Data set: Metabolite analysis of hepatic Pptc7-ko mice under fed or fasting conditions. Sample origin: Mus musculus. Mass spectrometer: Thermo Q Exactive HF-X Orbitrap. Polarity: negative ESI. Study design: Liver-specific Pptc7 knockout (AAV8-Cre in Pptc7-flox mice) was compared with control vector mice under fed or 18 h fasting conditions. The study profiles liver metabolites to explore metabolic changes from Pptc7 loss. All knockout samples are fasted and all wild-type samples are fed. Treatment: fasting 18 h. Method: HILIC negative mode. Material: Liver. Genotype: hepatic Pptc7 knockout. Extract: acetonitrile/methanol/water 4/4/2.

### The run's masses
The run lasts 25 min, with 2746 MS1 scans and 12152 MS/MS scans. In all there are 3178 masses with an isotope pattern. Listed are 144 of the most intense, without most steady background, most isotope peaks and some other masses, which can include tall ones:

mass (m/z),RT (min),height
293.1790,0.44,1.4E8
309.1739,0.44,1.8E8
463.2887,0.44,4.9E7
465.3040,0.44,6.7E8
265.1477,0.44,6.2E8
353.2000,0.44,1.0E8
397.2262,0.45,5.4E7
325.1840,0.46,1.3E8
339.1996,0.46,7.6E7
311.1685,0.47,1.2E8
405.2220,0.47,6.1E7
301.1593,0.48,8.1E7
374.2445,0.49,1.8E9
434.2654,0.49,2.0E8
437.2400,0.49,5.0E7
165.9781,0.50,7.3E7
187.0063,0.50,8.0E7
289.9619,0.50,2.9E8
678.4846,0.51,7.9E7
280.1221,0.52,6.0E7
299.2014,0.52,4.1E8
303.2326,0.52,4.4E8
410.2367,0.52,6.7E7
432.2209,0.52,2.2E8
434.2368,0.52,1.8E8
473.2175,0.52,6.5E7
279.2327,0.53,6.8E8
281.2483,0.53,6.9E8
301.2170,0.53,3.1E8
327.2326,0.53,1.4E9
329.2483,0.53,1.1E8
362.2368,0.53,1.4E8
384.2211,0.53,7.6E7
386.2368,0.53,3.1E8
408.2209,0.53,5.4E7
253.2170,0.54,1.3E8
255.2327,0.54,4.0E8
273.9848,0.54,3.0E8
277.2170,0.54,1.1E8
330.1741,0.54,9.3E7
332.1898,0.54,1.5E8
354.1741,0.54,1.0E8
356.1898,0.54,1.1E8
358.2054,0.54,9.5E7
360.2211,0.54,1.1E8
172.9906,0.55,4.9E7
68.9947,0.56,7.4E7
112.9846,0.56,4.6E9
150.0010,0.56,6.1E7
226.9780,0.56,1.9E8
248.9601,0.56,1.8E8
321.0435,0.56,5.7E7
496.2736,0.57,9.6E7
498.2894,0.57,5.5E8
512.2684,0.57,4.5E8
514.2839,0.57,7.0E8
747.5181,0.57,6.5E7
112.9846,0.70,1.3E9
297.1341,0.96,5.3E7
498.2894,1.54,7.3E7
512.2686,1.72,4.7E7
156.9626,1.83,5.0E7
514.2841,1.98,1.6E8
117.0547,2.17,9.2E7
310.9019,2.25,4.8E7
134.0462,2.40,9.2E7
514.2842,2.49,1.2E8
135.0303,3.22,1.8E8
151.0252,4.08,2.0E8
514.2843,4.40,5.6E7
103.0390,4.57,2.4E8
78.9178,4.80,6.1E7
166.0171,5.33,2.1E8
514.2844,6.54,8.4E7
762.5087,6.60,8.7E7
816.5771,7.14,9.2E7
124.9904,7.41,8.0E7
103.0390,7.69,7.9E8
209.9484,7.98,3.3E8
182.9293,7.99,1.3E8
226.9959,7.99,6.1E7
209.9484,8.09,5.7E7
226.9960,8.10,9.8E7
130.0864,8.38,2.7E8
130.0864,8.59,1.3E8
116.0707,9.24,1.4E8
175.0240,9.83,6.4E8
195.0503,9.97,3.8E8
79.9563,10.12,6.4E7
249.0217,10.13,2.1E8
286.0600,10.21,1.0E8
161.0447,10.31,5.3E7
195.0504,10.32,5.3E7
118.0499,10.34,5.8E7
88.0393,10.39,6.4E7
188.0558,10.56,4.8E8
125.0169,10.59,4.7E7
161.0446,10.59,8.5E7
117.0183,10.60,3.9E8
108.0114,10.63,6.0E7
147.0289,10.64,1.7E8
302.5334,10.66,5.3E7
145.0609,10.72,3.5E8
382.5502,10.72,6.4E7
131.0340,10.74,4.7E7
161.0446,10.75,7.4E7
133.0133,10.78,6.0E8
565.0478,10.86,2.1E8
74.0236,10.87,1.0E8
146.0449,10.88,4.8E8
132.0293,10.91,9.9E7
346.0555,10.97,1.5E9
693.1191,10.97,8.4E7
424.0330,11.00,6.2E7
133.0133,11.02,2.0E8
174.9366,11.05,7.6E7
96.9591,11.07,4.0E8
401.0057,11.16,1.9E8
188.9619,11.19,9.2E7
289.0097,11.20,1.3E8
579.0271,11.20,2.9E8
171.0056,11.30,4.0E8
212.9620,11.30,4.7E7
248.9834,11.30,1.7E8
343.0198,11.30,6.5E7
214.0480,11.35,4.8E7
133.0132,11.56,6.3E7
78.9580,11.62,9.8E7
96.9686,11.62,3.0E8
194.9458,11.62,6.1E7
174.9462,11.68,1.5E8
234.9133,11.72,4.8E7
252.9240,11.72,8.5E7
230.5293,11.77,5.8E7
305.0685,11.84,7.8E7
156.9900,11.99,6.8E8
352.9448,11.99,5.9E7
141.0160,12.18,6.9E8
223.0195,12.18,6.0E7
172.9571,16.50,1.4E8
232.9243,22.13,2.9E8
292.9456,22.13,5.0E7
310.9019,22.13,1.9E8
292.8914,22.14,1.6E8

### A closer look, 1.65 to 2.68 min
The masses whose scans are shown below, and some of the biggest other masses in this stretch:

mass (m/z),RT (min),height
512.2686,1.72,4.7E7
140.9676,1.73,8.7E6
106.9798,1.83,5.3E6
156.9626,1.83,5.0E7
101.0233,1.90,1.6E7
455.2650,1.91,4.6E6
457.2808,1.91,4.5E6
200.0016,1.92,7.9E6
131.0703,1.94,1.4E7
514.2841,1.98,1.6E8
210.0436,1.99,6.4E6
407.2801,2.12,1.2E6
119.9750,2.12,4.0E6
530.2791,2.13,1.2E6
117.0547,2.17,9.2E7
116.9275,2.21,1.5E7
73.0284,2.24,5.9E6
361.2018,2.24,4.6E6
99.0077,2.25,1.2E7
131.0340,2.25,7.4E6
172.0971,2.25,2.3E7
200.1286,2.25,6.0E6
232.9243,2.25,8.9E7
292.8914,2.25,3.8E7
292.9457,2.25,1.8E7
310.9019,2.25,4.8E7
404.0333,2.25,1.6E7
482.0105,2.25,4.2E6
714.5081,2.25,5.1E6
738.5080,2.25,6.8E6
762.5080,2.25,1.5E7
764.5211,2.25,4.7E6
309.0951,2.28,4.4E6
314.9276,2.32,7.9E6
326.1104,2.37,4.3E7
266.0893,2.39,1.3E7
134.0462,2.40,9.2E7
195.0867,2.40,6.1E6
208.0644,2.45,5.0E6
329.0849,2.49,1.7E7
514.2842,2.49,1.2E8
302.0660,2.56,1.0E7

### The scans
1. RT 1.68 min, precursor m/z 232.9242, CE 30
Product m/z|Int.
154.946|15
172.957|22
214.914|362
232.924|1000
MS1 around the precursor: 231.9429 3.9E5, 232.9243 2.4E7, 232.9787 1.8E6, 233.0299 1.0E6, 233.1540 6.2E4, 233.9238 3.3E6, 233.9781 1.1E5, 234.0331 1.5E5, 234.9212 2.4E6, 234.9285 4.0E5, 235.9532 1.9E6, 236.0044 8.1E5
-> Likely inorganic or metal-containing ion.

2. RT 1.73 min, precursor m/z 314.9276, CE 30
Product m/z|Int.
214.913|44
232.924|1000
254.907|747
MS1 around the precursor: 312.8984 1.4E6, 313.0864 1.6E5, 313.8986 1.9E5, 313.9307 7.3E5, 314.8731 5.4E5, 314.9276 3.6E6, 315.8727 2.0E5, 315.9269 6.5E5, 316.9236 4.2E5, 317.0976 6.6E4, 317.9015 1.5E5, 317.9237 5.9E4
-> Likely inorganic or metal-containing ion.

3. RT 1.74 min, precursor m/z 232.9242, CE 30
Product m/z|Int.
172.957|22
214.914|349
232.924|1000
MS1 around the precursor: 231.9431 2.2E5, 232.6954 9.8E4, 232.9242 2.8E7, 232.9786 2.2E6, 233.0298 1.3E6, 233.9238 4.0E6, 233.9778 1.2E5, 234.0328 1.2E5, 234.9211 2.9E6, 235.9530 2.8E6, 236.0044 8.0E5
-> Likely inorganic or metal-containing ion.

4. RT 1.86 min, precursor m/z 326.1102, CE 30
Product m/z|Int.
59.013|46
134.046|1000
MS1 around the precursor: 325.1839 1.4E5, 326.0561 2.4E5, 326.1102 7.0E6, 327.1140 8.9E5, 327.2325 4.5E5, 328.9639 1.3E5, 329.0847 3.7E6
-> Likely Adenosine, Nc1ncnc2c1ncn2C1OC(CO)C(O)C1O (C10H13N5O4, [M+CH3COO]-). Class: Purine nucleosides.
Assigned peaks:
- 59.013 C2H3O2-
- 134.046 C5H4N5- deprotonated adenine
Structure candidates for C10H13N5O4 [M+CH3COO]-, most likely first:
- Adenosine, Nc1ncnc2c1ncn2C1OC(CO)C(O)C1O (72%)
- not listed (28%)

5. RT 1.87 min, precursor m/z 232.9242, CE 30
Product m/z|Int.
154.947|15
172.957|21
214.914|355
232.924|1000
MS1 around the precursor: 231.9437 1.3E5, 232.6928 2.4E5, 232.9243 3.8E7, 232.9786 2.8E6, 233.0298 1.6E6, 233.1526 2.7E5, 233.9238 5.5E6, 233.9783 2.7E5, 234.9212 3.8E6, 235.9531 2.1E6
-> Likely inorganic or metal-containing ion.

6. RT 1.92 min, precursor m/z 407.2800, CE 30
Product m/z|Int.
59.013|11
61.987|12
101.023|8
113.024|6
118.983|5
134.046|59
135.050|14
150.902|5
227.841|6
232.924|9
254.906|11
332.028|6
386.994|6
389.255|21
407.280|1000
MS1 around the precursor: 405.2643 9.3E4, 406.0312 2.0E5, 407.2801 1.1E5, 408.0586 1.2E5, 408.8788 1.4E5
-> Tentative composition C24H39O5-. This scan alone may not settle the call.

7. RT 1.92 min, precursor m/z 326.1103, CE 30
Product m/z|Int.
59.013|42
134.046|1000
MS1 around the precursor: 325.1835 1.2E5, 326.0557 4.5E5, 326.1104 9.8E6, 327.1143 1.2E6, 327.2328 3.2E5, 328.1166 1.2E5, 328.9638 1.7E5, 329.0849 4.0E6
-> Likely Adenosine, Nc1ncnc2c1ncn2C1OC(CO)C(O)C1O (C10H13N5O4, [M+CH3COO]-). Class: Purine nucleosides.
Assigned peaks:
- 59.013 C2H3O2-
- 134.046 C5H4N5- deprotonated adenine
Structure candidates for C10H13N5O4 [M+CH3COO]-, most likely first:
- Adenosine, Nc1ncnc2c1ncn2C1OC(CO)C(O)C1O (72%)
- not listed (28%)

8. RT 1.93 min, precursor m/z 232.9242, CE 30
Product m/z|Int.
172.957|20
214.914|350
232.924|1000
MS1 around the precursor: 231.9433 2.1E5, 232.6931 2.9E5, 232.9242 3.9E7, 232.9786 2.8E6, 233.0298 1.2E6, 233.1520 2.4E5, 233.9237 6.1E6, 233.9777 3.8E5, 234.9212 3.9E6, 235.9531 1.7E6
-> Likely inorganic or metal-containing ion.

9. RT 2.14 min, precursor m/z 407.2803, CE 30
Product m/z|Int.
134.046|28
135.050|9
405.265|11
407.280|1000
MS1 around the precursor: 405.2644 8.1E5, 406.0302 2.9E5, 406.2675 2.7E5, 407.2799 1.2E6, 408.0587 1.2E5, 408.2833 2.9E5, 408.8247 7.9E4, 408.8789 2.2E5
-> Tentative composition C24H39O5-.

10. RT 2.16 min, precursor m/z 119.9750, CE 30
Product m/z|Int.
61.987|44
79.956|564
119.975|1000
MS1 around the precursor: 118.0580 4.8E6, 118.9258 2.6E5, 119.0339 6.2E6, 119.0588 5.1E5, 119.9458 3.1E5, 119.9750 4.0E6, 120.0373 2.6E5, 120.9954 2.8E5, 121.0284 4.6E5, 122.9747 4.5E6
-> Ion C2H2NO3S-, likely [M-H]- of C2H3NO3S; structure open.
Structure candidates for C2H3NO3S [M-H]-, most likely first:
- cyanomethanesulfonic acid, N#CCS(=O)(=O)O (11%)
- oxirene-2-sulfonamide, NS(=O)(=O)C1=CO1 (4%)
- not listed (85%)

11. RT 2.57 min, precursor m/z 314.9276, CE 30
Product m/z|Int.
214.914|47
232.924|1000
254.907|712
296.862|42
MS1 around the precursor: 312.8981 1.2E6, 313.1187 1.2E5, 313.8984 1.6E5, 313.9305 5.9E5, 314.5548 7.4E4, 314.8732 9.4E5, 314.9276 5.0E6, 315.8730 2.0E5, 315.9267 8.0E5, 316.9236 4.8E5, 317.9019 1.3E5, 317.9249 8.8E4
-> Likely inorganic or metal-containing ion.

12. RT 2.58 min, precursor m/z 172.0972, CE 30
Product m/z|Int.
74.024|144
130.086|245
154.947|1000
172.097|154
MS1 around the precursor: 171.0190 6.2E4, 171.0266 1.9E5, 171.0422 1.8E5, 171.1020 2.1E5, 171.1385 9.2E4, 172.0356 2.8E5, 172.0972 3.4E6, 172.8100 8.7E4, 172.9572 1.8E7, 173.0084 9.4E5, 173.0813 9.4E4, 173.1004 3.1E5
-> Ion C8H14NO3-, likely [M-H]- of C8H15NO3; structure open. Some main peaks are unassigned, so the spectrum may be mixed.

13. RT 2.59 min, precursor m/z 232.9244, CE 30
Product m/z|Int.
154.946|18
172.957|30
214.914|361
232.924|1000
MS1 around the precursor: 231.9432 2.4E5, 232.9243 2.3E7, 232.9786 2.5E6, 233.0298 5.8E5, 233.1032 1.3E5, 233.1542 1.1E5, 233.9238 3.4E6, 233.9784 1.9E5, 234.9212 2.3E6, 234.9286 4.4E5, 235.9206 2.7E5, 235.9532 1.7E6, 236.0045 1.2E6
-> Likely inorganic or metal-containing ion.

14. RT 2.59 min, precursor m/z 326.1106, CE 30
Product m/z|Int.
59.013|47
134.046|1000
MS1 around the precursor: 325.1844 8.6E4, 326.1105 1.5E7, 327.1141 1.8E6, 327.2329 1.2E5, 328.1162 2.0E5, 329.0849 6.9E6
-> Likely Adenosine, Nc1ncnc2c1ncn2C1OC(CO)C(O)C1O (C10H13N5O4, [M+CH3COO]-). Class: Purine nucleosides.
Assigned peaks:
- 59.013 C2H3O2-
- 134.046 C5H4N5- deprotonated adenine
Structure candidates for C10H13N5O4 [M+CH3COO]-, most likely first:
- Adenosine, Nc1ncnc2c1ncn2C1OC(CO)C(O)C1O (72%)
- not listed (28%)

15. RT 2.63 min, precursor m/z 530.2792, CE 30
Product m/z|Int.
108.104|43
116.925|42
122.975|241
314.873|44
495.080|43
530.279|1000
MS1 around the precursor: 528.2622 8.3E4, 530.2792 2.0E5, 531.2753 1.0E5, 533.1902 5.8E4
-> Formula candidates: C26H44NO8S- 0.11.

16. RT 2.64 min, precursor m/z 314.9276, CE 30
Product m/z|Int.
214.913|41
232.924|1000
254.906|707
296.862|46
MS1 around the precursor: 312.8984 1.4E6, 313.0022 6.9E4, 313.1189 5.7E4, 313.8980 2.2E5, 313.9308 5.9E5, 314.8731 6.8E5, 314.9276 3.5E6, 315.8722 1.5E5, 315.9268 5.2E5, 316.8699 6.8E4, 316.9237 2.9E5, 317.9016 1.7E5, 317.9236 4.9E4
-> Likely inorganic or metal-containing ion.

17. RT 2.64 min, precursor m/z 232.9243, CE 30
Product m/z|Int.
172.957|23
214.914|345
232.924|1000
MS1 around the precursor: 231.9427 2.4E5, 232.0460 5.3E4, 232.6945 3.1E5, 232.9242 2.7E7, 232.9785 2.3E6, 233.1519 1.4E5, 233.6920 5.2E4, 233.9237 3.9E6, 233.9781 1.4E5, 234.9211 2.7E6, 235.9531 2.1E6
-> Likely inorganic or metal-containing ion.

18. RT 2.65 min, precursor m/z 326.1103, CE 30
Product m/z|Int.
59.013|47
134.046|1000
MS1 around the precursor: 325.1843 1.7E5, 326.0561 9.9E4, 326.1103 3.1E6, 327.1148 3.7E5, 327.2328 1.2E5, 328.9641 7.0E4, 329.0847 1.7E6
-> Likely Adenosine, Nc1ncnc2c1ncn2C1OC(CO)C(O)C1O (C10H13N5O4, [M+CH3COO]-). Class: Purine nucleosides.
Assigned peaks:
- 59.013 C2H3O2-
- 134.046 C5H4N5- deprotonated adenine
Structure candidates for C10H13N5O4 [M+CH3COO]-, most likely first:
- Adenosine, Nc1ncnc2c1ncn2C1OC(CO)C(O)C1O (72%)
- not listed (28%)

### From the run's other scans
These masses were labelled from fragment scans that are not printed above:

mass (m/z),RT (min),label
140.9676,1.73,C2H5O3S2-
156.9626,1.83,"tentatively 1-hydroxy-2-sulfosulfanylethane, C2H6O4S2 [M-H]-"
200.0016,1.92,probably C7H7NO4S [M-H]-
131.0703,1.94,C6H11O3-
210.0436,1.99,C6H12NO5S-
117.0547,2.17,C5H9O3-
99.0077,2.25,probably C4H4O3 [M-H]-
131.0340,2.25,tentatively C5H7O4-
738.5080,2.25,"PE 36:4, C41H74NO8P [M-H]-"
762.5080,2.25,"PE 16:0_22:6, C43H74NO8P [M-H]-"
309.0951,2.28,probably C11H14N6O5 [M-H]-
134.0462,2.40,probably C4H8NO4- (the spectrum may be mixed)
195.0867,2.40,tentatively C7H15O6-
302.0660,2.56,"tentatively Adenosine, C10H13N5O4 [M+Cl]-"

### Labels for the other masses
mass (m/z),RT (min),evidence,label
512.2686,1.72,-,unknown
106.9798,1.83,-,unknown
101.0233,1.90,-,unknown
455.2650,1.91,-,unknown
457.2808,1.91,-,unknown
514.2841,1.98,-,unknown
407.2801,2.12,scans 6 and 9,tentatively C24H39O5-
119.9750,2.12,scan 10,probably C2H3NO3S [M-H]-
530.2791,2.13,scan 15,unknown
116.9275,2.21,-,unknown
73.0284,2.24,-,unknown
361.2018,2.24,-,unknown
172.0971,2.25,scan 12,probably C8H15NO3 [M-H]- (the spectrum may be mixed)
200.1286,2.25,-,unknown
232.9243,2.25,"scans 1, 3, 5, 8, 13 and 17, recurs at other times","probably an inorganic or metal-containing ion (perhaps background, or a peak's tail)"
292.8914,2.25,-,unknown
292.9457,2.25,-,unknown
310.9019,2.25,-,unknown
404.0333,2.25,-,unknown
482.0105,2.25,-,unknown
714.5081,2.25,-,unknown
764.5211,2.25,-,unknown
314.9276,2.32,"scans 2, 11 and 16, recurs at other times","probably an inorganic or metal-containing ion (perhaps background, or a peak's tail)"
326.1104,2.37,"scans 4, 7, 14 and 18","likely Adenosine, C10H13N5O4 [M+CH3COO]-"
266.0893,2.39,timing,probably [M-H]- of the molecule that gives 326.1104 (likely Adenosine)
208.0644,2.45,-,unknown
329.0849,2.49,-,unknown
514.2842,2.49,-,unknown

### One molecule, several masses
- At 2.37 min, 2 masses probably come from one molecule, likely Adenosine (C10H13N5O4): 326.1104 [M+CH3COO]- and 266.0893 [M-H]-.